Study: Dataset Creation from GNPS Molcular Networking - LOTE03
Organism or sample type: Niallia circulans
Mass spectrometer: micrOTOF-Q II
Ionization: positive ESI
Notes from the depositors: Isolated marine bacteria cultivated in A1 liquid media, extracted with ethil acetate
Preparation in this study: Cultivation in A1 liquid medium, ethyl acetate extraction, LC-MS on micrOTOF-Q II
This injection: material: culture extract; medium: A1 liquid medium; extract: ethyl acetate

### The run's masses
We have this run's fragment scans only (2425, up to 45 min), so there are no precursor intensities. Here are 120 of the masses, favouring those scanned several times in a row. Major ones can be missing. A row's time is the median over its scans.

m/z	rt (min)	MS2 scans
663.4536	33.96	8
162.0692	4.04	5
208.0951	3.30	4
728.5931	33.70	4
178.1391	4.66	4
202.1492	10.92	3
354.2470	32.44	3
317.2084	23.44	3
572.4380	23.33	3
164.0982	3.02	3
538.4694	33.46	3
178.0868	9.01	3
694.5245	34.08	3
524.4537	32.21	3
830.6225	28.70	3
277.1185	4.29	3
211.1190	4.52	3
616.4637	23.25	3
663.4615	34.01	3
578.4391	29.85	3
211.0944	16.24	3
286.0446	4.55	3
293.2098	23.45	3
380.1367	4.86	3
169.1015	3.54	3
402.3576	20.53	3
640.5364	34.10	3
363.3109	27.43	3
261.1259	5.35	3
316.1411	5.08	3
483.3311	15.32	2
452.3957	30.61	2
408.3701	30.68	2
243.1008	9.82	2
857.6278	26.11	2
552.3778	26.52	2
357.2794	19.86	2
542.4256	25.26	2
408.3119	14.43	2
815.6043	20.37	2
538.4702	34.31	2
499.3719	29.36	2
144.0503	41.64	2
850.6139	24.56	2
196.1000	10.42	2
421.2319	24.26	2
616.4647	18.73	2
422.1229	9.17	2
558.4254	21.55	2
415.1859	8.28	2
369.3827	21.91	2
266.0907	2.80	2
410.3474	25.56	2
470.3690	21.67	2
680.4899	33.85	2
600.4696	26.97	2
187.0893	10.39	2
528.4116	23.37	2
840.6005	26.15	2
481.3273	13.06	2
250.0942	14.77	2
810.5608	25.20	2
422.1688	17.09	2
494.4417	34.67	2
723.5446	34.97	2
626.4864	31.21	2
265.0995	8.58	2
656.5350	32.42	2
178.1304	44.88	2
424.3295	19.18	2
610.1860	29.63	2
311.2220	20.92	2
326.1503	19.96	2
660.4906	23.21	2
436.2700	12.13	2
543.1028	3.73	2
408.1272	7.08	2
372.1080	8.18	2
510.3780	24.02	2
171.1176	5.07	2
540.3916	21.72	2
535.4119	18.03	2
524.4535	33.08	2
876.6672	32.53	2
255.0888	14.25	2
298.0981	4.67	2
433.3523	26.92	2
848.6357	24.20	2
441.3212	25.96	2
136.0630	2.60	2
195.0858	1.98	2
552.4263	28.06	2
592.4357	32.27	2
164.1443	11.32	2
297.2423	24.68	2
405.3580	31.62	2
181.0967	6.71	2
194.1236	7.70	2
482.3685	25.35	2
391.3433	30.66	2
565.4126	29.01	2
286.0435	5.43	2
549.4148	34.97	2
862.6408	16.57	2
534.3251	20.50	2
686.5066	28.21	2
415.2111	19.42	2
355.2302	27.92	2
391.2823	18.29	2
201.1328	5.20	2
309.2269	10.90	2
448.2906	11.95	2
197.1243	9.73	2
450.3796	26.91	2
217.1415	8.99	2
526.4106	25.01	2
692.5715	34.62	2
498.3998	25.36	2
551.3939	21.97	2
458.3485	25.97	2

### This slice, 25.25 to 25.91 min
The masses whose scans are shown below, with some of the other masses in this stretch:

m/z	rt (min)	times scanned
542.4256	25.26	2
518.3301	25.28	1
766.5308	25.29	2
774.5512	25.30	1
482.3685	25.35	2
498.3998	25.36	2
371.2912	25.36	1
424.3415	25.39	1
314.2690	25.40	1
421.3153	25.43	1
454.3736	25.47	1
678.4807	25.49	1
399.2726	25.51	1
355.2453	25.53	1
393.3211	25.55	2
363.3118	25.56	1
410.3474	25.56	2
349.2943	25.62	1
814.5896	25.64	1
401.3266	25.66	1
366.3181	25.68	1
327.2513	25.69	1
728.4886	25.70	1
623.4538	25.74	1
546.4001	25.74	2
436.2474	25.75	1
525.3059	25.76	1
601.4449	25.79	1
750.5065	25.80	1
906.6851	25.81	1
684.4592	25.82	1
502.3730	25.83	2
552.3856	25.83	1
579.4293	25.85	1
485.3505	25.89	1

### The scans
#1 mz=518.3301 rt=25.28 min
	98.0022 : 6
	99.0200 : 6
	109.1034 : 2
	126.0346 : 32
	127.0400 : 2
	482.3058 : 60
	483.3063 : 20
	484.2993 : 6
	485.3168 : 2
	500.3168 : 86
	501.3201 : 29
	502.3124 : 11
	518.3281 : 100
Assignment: Ion C30H48NO4S+, likely [M+H]+ of C30H47NO4S; structure open. Estimated probability 0.93. Likely class: Steroids and steroid derivatives.
Peaks:
- 518.3281 C30H48NO4S+ precursor
- 500.3168 C30H46NO3S+ (H2O lost)
- 482.3058 C30H44NO2S+ (2 H2O lost)

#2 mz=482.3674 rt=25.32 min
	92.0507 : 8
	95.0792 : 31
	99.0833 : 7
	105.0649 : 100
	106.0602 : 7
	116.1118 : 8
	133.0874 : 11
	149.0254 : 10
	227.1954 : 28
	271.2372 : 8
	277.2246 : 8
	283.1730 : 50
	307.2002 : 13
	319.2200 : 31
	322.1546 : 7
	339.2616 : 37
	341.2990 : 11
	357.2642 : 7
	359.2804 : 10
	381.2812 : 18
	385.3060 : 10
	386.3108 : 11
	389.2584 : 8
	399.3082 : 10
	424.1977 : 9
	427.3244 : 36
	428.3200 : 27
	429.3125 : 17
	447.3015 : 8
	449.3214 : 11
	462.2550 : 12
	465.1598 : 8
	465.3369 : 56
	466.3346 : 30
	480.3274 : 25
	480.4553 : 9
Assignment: Low-mass fragments fit 105.0649 C3H9N2O2+, 92.0507 C6H6N+.

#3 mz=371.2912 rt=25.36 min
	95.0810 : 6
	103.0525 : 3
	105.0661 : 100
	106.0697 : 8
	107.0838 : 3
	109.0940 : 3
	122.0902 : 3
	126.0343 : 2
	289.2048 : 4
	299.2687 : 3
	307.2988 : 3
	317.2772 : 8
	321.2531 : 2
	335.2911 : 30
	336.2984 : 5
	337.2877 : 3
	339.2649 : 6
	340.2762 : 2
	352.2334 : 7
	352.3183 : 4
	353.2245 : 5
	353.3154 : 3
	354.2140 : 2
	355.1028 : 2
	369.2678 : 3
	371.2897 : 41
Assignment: Tentative formulas, best first: C20H39N2O4+, score 0.30.

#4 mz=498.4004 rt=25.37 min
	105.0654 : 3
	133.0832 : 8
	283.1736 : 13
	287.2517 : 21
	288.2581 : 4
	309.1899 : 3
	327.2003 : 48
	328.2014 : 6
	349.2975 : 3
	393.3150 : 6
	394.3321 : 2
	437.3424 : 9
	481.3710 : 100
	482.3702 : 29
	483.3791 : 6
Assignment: Ion formula probably C25H56NO8+. A better scan would help confirm this. Estimated probability 0.73.
Peaks:
- 482.3702 C24H52NO8+ (CH4 lost)
- 481.3710 C25H53O8+ (NH3 lost)
- 327.2003 C14H31O8+
- 283.1736 C12H27O7+

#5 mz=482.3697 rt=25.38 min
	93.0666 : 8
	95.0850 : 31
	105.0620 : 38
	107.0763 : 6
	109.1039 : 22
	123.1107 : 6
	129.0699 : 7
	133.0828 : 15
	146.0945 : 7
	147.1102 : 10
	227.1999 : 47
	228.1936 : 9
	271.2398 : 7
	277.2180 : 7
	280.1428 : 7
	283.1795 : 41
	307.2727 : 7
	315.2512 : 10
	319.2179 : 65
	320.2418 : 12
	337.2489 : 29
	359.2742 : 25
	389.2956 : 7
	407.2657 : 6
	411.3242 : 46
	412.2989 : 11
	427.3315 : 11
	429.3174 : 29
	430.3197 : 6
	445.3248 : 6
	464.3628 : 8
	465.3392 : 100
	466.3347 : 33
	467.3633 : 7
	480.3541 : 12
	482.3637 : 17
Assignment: Low-mass fragments fit 129.0699 C10H9+. Tentative formulas, best first: C28H52NO3S+, score 0.11.

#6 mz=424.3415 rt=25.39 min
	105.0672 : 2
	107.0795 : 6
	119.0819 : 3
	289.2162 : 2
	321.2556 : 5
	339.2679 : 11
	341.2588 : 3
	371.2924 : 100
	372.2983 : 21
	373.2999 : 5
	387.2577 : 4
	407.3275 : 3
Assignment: Tentative formulas, best first: C25H46NO4+, score 0.60. If C25H46NO4+: fragment formulas: 371.2924 C25H39O2+, 339.2679 C24H35O+, 321.2556 C24H33+.

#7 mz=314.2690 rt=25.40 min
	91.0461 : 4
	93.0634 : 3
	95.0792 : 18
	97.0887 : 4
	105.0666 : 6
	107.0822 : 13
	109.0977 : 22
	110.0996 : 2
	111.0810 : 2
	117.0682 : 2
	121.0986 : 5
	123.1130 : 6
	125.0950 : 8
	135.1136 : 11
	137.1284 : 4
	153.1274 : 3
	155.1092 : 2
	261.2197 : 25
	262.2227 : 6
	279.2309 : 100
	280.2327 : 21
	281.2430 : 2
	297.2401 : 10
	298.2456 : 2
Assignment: Ion C18H36NO3+, likely [M+NH4]+ of C18H32O3; structure open. Estimated probability 0.96. Likely class: Fatty Acyls.
Peaks:
- 279.2309 C18H31O2+ (H2O + NH3 lost)
- 261.2197 C18H29O+ (2 H2O + NH3 lost)
- 125.0950 C8H13O+

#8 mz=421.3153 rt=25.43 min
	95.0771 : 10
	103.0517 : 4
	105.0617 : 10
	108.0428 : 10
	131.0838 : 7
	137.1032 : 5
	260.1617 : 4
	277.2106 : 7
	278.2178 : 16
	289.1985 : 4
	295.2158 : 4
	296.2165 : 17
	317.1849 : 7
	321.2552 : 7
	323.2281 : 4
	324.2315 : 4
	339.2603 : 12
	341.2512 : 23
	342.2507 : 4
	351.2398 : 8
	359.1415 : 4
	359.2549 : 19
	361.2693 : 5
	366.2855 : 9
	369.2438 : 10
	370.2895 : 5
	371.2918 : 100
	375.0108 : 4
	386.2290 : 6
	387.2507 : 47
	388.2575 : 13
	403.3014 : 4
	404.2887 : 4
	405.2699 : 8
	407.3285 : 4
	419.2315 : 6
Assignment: Unassigned.

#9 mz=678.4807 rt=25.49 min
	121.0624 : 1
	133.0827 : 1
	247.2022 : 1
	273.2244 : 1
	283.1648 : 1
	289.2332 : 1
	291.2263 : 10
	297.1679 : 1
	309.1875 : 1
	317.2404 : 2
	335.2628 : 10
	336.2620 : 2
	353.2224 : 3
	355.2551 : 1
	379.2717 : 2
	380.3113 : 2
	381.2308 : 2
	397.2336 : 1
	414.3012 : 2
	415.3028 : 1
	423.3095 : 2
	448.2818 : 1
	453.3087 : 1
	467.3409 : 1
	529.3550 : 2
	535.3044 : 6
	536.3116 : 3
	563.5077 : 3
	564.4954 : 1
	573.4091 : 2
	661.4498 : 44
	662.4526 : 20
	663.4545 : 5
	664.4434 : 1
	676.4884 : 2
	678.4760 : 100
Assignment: Ion formula C35H68NO11+; adduct and structure open. Estimated probability 0.96.
Peaks:
- 678.4760 C35H68NO11+ precursor
- 661.4498 C35H65O11+ (NH3 lost)
- 536.3116 C25H46NO11+
- 379.2717 C19H39O7+

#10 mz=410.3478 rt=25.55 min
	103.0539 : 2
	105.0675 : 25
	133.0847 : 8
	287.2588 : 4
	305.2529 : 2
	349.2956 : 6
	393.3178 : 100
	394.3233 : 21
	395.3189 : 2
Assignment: Tentative formulas, best first: C25H48NOS+, score 0.14.

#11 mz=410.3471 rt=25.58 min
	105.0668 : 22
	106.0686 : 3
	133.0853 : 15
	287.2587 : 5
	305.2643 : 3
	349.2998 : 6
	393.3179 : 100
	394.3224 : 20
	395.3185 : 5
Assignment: Tentative formulas, best first: C25H48NOS+, score 0.11.

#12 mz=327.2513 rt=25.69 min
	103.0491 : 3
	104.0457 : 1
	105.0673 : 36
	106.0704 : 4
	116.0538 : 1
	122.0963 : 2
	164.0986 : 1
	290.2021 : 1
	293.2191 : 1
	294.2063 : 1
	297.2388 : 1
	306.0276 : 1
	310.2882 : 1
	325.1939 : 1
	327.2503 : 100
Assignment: Low-mass fragments fit 122.0963 C8H12N+, 103.0491 C3H7N2O2+.

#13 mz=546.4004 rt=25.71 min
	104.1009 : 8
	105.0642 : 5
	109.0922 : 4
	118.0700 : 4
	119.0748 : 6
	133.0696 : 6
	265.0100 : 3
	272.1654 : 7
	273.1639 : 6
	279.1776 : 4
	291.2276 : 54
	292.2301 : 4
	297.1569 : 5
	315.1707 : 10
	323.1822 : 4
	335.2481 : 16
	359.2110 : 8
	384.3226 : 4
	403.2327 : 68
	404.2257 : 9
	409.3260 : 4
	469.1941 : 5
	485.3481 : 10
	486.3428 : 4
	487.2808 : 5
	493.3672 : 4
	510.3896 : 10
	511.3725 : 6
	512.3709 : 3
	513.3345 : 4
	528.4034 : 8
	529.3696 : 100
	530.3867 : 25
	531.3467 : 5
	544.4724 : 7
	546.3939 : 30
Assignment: Ion formula probably C29H56NO8+. A better scan would help confirm this.

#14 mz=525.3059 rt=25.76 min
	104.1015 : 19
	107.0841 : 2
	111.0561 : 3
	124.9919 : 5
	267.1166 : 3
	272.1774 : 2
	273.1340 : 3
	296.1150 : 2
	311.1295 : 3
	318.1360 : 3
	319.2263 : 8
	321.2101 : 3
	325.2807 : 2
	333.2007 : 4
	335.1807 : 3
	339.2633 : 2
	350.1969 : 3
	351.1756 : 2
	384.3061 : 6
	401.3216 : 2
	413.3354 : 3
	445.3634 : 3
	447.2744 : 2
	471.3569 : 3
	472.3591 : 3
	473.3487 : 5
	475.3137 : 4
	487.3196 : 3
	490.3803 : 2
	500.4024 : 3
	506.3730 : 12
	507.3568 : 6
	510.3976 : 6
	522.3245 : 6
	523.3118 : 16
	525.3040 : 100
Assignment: Low-mass fragments fit 111.0561 C5H7N2O+.

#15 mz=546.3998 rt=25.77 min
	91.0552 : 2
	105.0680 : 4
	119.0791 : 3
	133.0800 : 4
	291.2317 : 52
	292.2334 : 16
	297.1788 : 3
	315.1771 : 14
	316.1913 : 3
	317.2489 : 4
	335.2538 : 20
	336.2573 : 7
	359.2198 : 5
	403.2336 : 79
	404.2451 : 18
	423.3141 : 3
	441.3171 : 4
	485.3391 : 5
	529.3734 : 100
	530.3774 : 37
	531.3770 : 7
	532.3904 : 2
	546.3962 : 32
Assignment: Precursor loses NH3 to 529.3734.

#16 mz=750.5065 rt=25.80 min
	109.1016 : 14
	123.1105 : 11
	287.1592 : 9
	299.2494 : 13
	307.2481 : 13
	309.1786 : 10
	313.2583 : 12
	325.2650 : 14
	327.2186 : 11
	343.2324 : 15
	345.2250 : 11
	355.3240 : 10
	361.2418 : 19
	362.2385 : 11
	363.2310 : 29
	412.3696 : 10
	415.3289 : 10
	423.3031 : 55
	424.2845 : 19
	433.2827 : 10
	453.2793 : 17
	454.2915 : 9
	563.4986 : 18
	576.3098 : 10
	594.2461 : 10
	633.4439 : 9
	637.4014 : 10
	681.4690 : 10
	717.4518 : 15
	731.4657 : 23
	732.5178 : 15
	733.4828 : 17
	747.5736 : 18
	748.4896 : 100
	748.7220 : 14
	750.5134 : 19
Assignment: Precursor loses NH3 to 733.4828. Low-mass fragments fit 109.1016 C8H13+. Tentative formulas, best first: C42H73NO8P+, score 0.39.

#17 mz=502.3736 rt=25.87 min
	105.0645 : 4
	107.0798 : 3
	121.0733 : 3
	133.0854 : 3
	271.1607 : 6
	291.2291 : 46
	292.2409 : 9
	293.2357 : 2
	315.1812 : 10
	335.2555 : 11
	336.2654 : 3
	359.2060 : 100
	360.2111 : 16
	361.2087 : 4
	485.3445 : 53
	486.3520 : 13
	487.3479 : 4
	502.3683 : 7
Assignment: Ion C27H52NO7+, likely [M+NH4]+ of C27H48O7; structure open. Estimated probability 0.95.
Peaks:
- 485.3445 C27H49O7+ (NH3 lost)
- 359.2060 C18H31O7+
- 315.1812 C16H27O6+
Candidates for C27H48O7 [M+NH4]+, with the chance of each:
- CCCCCCC(C)(C)c1ccc(OCCOCCOCCOCCOCCOCCO)cc1: 0.16
- CCCCCCCCCc1ccc(OCCOCCOCCOCCOCCOCCO)cc1: 0.04
- not listed: 0.80

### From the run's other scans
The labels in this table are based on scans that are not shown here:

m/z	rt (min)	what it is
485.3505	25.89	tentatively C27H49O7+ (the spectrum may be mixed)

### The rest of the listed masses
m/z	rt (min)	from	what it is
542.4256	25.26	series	likely an ethoxylated polymer, one of a series 44.026 Da apart in neutral mass
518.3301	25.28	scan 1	probably C30H47NO4S [M+H]+
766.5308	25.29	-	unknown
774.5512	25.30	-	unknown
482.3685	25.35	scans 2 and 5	unknown
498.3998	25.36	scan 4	tentatively C25H56NO8+, in a PEG-type series, so probably a contaminant
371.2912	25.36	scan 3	unknown
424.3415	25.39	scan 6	unknown
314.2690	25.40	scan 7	probably C18H32O3 [M+NH4]+
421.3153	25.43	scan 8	unknown
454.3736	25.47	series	likely an ethoxylated polymer, one of a series 44.026 Da apart in neutral mass
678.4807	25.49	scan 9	C35H68NO11+
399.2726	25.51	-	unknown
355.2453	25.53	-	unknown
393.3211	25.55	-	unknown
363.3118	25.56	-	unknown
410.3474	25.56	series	likely an ethoxylated polymer, one of a series 44.026 Da apart in neutral mass
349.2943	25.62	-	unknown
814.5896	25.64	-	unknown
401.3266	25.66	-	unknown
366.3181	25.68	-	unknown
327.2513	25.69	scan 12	unknown
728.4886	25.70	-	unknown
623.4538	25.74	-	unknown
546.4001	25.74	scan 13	tentatively C29H56NO8+, in a PEG-type series, so probably a contaminant
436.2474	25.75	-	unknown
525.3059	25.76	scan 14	unknown
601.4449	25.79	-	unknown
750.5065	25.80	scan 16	unknown
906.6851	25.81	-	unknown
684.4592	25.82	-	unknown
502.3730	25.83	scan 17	probably C27H48O7 [M+NH4]+, in a PEG-type series, so probably a contaminant
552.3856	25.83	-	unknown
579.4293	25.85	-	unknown